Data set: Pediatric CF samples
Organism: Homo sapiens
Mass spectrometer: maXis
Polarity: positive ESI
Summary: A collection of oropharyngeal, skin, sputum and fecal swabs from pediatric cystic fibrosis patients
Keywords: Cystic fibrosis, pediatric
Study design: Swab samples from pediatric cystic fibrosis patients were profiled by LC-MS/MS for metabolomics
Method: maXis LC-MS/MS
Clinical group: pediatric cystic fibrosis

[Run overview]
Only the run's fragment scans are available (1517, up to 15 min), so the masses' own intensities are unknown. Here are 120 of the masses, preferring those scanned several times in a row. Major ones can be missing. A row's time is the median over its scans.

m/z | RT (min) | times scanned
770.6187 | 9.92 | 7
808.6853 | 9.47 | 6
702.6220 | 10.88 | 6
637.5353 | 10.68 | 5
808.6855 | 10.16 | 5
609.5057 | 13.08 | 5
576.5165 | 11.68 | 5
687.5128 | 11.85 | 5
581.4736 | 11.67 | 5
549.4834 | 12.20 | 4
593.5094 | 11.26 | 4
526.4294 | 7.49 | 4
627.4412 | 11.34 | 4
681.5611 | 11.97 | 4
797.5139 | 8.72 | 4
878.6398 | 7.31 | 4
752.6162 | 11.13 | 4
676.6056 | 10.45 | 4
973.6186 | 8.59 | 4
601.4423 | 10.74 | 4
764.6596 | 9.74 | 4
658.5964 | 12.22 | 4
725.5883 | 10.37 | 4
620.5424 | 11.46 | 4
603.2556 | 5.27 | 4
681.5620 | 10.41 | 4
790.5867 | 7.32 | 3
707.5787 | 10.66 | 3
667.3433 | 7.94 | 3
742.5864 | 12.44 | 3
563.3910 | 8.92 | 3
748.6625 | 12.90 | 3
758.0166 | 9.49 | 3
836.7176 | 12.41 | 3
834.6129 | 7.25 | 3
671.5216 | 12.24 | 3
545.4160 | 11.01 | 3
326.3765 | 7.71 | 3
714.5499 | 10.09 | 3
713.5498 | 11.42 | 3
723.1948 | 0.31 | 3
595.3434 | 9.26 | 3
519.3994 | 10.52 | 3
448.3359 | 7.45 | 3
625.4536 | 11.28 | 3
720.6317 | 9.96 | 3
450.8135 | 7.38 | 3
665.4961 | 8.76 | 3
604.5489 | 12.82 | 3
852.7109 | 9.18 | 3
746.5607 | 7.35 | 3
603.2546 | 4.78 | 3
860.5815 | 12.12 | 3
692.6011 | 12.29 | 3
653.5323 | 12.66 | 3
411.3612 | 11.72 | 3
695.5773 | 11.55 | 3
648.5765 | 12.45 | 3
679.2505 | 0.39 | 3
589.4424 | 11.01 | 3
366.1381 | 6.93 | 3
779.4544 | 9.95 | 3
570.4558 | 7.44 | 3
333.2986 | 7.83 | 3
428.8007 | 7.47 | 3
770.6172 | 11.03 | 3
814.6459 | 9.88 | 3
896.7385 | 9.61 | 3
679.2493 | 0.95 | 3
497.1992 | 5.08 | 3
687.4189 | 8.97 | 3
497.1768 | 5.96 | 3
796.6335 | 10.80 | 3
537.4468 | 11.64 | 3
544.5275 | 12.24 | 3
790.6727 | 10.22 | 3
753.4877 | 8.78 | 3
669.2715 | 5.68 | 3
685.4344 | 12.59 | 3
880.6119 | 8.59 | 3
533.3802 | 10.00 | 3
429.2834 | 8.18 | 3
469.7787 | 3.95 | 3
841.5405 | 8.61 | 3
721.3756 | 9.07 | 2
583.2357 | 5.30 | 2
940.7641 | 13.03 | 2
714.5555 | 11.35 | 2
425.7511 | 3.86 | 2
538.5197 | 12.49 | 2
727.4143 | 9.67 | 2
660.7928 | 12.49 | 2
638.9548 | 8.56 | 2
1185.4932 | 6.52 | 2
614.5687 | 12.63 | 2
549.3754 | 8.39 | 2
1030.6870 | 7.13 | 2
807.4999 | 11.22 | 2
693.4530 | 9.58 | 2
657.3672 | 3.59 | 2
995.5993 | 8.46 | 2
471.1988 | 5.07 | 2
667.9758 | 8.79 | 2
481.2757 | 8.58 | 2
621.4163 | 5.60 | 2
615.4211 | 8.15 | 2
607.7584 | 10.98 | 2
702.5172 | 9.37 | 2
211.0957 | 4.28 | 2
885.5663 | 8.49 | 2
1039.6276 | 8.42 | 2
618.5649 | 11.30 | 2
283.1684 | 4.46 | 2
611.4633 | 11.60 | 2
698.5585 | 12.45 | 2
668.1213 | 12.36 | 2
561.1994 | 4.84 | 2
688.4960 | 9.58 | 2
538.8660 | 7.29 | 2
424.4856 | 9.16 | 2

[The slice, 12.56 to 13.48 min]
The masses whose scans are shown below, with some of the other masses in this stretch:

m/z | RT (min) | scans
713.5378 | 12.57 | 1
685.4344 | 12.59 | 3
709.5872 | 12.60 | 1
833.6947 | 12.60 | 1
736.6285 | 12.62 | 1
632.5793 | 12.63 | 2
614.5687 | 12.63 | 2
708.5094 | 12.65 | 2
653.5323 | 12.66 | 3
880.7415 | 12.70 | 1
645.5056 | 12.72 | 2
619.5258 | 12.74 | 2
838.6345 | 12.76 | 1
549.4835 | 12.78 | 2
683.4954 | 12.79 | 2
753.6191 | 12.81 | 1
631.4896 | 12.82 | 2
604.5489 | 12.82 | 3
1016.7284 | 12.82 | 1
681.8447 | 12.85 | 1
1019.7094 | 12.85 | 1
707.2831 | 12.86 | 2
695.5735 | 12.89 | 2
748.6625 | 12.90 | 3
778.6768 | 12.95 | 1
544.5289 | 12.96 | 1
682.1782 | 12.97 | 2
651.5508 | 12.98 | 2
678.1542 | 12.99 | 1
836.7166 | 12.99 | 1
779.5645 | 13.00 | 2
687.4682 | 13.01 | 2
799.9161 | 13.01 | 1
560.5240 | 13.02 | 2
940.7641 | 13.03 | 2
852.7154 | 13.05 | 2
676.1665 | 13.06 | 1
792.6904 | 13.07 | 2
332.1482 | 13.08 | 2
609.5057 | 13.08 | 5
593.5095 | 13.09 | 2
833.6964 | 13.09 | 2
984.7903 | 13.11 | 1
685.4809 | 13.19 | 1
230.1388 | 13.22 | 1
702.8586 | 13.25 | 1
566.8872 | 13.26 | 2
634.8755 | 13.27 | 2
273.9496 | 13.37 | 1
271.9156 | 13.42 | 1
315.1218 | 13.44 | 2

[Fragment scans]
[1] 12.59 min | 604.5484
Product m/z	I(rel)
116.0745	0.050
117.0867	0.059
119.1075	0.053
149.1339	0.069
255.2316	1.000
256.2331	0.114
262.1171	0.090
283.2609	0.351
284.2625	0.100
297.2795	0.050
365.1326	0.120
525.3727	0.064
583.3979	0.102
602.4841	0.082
Tentative formulas, best first: C35H74NO6+, score 0.13.

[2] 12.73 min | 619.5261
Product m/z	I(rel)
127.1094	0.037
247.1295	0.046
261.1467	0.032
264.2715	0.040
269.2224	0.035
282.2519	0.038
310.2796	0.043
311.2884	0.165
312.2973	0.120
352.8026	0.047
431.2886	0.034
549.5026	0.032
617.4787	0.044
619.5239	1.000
Ion formula probably C39H71O5+. A better scan would help confirm this.

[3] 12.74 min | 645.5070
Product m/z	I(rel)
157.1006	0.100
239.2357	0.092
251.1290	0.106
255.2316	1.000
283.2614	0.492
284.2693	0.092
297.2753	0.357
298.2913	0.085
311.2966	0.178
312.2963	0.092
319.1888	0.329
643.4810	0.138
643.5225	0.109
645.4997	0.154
Ion formula probably C40H69O6+.
Fragment ions:
  645.4997 = C40H69O6+ precursor
  319.1888 = C19H27O4+
  283.2614 = C18H35O2+
  255.2316 = C16H31O2+
  239.2357 = C16H31O+
  157.1006 = C12H13+

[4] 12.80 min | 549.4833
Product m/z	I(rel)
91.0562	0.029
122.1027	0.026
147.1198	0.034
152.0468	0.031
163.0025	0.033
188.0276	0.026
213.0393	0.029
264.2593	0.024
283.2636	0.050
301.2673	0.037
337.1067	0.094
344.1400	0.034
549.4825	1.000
Ion formula probably C33H66NaO4+. Another ion of the same compound would help confirm this.

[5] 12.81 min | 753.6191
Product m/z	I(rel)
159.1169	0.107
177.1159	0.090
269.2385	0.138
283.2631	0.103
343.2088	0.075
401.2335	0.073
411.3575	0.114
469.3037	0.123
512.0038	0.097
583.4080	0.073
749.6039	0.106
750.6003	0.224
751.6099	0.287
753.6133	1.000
Low-mass fragments fit 159.1169 C12H15+.

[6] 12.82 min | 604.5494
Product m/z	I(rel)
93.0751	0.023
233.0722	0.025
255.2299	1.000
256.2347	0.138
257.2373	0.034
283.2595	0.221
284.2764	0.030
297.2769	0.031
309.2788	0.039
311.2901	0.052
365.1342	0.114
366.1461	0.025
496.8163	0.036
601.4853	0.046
Ion formula probably C35H74NO6+.
Fragment ions:
  255.2299 = C16H31O2+
Chance of each structure for C35H70O6 [M+NH4]+:
  CCCCCCCCCCCCCOCCOCCOCCOCCOC(=O)CCCCCCCCCCCCC (in silico), p=0.17
  other, p=0.83

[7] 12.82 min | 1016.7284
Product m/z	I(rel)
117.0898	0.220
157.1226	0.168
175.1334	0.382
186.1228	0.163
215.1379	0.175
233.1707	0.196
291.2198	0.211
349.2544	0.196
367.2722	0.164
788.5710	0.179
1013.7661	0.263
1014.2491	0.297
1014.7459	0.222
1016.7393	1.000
Low-mass fragments fit 157.1226 C9H17O2+.

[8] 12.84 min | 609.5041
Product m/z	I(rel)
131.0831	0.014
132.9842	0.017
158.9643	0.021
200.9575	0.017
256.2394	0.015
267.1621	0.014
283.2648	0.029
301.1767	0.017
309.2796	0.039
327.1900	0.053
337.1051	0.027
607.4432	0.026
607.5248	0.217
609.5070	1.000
Ion formula probably C37H69O6+. A better scan would help confirm this.

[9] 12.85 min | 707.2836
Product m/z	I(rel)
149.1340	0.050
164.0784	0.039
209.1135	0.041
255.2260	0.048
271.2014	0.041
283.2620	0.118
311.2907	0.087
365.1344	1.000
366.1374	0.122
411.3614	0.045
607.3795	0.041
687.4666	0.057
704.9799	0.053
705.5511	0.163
Ion formula probably C40H44NaO10+. A better scan would help confirm this.
Fragment ions:
  365.1344 = C20H22NaO5+
  271.2014 = C17H28NaO+
  209.1135 = C10H18NaO3+

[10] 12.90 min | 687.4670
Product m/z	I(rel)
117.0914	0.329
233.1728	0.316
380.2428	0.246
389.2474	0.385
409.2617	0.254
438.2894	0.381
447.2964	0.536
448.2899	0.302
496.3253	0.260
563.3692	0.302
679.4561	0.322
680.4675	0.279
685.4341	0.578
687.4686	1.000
Low-mass fragments fit 117.0914 C6H13O2+.

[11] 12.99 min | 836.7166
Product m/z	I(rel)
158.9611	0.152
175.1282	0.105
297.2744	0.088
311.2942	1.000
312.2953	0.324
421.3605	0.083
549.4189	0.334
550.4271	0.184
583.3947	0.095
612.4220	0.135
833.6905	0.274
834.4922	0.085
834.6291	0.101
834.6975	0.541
Unassigned.

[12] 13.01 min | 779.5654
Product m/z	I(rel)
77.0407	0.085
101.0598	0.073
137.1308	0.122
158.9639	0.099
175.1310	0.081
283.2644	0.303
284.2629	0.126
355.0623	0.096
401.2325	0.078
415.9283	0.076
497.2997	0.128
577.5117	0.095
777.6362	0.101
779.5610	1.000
Low-mass fragments fit 101.0598 C5H9O2+.

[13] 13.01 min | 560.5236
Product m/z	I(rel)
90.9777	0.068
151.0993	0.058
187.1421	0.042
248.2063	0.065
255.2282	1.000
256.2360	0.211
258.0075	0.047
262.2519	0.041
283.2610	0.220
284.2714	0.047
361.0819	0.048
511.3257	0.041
Ion formula C33H70NO5+; adduct and structure open. A better scan would help confirm this. Much of the strong signal is not assigned to this ion.

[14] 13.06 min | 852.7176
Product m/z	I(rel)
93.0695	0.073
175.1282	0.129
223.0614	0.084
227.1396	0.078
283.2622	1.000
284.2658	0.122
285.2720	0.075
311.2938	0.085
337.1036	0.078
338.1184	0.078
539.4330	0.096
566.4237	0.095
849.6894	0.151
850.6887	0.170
Low-mass fragments fit 93.0695 C7H9+.

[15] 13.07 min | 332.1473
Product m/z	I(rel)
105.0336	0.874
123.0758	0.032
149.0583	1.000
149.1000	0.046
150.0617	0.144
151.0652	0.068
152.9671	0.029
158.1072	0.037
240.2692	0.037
Likely Diethylene glycol dibenzoate, O=C(OCCOCCOC(=O)c1ccccc1)c1ccccc1 (C18H18O5, [M+NH4]+). Class: Benzene and substituted derivatives. A better scan would help confirm this.
Fragment ions:
  149.0583 = C9H9O2+ (piece *CCOC(=O)c1ccccc1)
  105.0336 = C7H5O+ benzoyl
Chance of each structure for C18H18O5 [M+NH4]+:
  Diethylene glycol dibenzoate, O=C(OCCOCCOC(=O)c1ccccc1)c1ccccc1, p=0.82
  other, p=0.18

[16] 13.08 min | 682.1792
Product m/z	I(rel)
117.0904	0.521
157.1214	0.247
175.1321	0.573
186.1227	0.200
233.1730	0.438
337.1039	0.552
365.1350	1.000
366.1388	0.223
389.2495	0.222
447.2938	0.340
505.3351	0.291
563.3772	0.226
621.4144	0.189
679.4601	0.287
No confident match or formula.

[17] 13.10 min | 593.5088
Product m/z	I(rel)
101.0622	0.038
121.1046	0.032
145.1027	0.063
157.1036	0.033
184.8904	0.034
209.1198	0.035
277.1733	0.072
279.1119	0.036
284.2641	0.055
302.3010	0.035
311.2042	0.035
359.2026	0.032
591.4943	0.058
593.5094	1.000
Ion formula probably C35H70NaO5+. Another ion of the same compound would help confirm this.

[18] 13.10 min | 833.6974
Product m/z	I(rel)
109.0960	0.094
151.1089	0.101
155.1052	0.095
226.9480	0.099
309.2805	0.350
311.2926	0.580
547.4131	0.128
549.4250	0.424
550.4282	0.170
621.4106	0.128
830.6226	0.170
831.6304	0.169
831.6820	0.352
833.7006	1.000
Not annotated.

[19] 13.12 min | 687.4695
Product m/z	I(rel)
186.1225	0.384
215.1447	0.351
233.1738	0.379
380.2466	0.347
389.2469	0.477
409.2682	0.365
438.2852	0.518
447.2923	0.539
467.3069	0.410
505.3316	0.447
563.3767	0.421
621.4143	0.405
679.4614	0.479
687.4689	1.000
Not annotated.

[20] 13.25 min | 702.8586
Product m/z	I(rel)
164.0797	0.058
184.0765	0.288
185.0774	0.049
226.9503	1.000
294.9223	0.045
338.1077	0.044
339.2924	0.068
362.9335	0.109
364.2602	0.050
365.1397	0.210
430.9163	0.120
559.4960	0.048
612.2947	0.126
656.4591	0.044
Reads as salt cluster ion. A better scan would help confirm this.

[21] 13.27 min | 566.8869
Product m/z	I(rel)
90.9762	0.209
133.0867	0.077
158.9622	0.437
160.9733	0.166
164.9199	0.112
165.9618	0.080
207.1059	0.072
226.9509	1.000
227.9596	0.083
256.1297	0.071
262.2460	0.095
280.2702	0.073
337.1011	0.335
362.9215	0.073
Reads as salt cluster ion. A better scan would help confirm this.

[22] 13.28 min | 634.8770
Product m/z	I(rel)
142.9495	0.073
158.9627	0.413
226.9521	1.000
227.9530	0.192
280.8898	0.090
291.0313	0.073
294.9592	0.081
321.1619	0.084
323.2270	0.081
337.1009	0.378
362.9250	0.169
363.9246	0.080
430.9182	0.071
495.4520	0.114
Reads as salt cluster ion.

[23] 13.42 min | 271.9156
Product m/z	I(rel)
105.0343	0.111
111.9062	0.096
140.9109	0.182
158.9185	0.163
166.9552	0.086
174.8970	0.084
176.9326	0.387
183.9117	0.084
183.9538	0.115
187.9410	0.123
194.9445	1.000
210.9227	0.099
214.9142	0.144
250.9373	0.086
Reads as inorganic or metal-containing ion.

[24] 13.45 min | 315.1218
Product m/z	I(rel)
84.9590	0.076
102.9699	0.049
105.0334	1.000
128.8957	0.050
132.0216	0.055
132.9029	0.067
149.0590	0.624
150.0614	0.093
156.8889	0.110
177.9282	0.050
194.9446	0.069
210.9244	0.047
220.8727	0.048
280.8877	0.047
Likely Diethylene glycol dibenzoate, O=C(OCCOCCOC(=O)c1ccccc1)c1ccccc1 or a close isomer (C18H18O5, [M+H]+). Class: Benzene and substituted derivatives.
Fragment ions:
  149.0590 = C9H9O2+ (loss of C9H10O3)
  105.0334 = C7H5O+
Chance of each structure for C18H18O5 [M+H]+:
  Diethylene glycol dibenzoate, O=C(OCCOCCOC(=O)c1ccccc1)c1ccccc1, p=0.43
  2-[2-(2-benzoyloxyethoxy)ethyl]benzoic acid, O=C(OCCOCCc1ccccc1C(=O)O)c1ccccc1, p=0.06
  other, p=0.51

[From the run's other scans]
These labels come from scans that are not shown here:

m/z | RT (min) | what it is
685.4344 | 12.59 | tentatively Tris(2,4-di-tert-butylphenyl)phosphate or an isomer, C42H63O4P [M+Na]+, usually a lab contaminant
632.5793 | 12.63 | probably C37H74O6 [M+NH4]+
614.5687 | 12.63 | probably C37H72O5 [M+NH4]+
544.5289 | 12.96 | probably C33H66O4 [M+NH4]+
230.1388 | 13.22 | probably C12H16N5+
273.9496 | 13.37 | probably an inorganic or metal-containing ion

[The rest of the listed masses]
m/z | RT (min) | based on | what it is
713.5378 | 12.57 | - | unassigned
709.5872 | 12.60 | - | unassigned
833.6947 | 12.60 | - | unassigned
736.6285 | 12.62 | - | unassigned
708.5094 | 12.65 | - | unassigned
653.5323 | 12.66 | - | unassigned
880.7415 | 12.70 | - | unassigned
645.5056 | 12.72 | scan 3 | tentatively C40H69O6+
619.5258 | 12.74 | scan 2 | tentatively C39H71O5+
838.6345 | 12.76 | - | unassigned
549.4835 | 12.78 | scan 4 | tentatively C33H66NaO4+
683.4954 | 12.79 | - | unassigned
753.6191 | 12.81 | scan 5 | unassigned
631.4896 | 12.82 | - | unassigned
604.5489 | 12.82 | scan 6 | tentatively C35H74NO6+
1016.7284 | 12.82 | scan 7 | unassigned
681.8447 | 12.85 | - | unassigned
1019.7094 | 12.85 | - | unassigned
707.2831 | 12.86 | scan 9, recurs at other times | tentatively C40H44NaO10+ (perhaps background, or a peak's tail)
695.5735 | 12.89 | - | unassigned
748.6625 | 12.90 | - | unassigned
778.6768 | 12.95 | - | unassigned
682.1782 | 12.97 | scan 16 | unassigned
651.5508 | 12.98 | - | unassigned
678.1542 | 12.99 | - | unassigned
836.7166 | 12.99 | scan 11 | unassigned
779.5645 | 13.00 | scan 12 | unassigned
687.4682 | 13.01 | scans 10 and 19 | unassigned
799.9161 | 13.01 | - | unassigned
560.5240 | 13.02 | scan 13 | probably C33H70NO5+ (the spectrum may be mixed)
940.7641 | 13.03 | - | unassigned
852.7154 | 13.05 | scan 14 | unassigned
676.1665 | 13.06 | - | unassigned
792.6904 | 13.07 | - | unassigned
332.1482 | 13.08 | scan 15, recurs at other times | likely Diethylene glycol dibenzoate, C18H18O5 [M+NH4]+, usually a lab contaminant (perhaps background, or a peak's tail)
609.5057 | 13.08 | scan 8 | tentatively C37H69O6+
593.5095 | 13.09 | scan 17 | tentatively C35H70NaO5+
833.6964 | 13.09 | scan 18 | unassigned
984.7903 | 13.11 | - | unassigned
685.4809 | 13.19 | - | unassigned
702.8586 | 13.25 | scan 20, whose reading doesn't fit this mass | unassigned
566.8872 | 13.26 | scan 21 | probably a salt cluster ion
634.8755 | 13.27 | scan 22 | probably a salt cluster ion
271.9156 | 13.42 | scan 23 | probably an inorganic or metal-containing ion
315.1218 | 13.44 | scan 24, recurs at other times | likely Diethylene glycol dibenzoate or an isomer, C18H18O5 [M+H]+, usually a lab contaminant (perhaps background, or a peak's tail)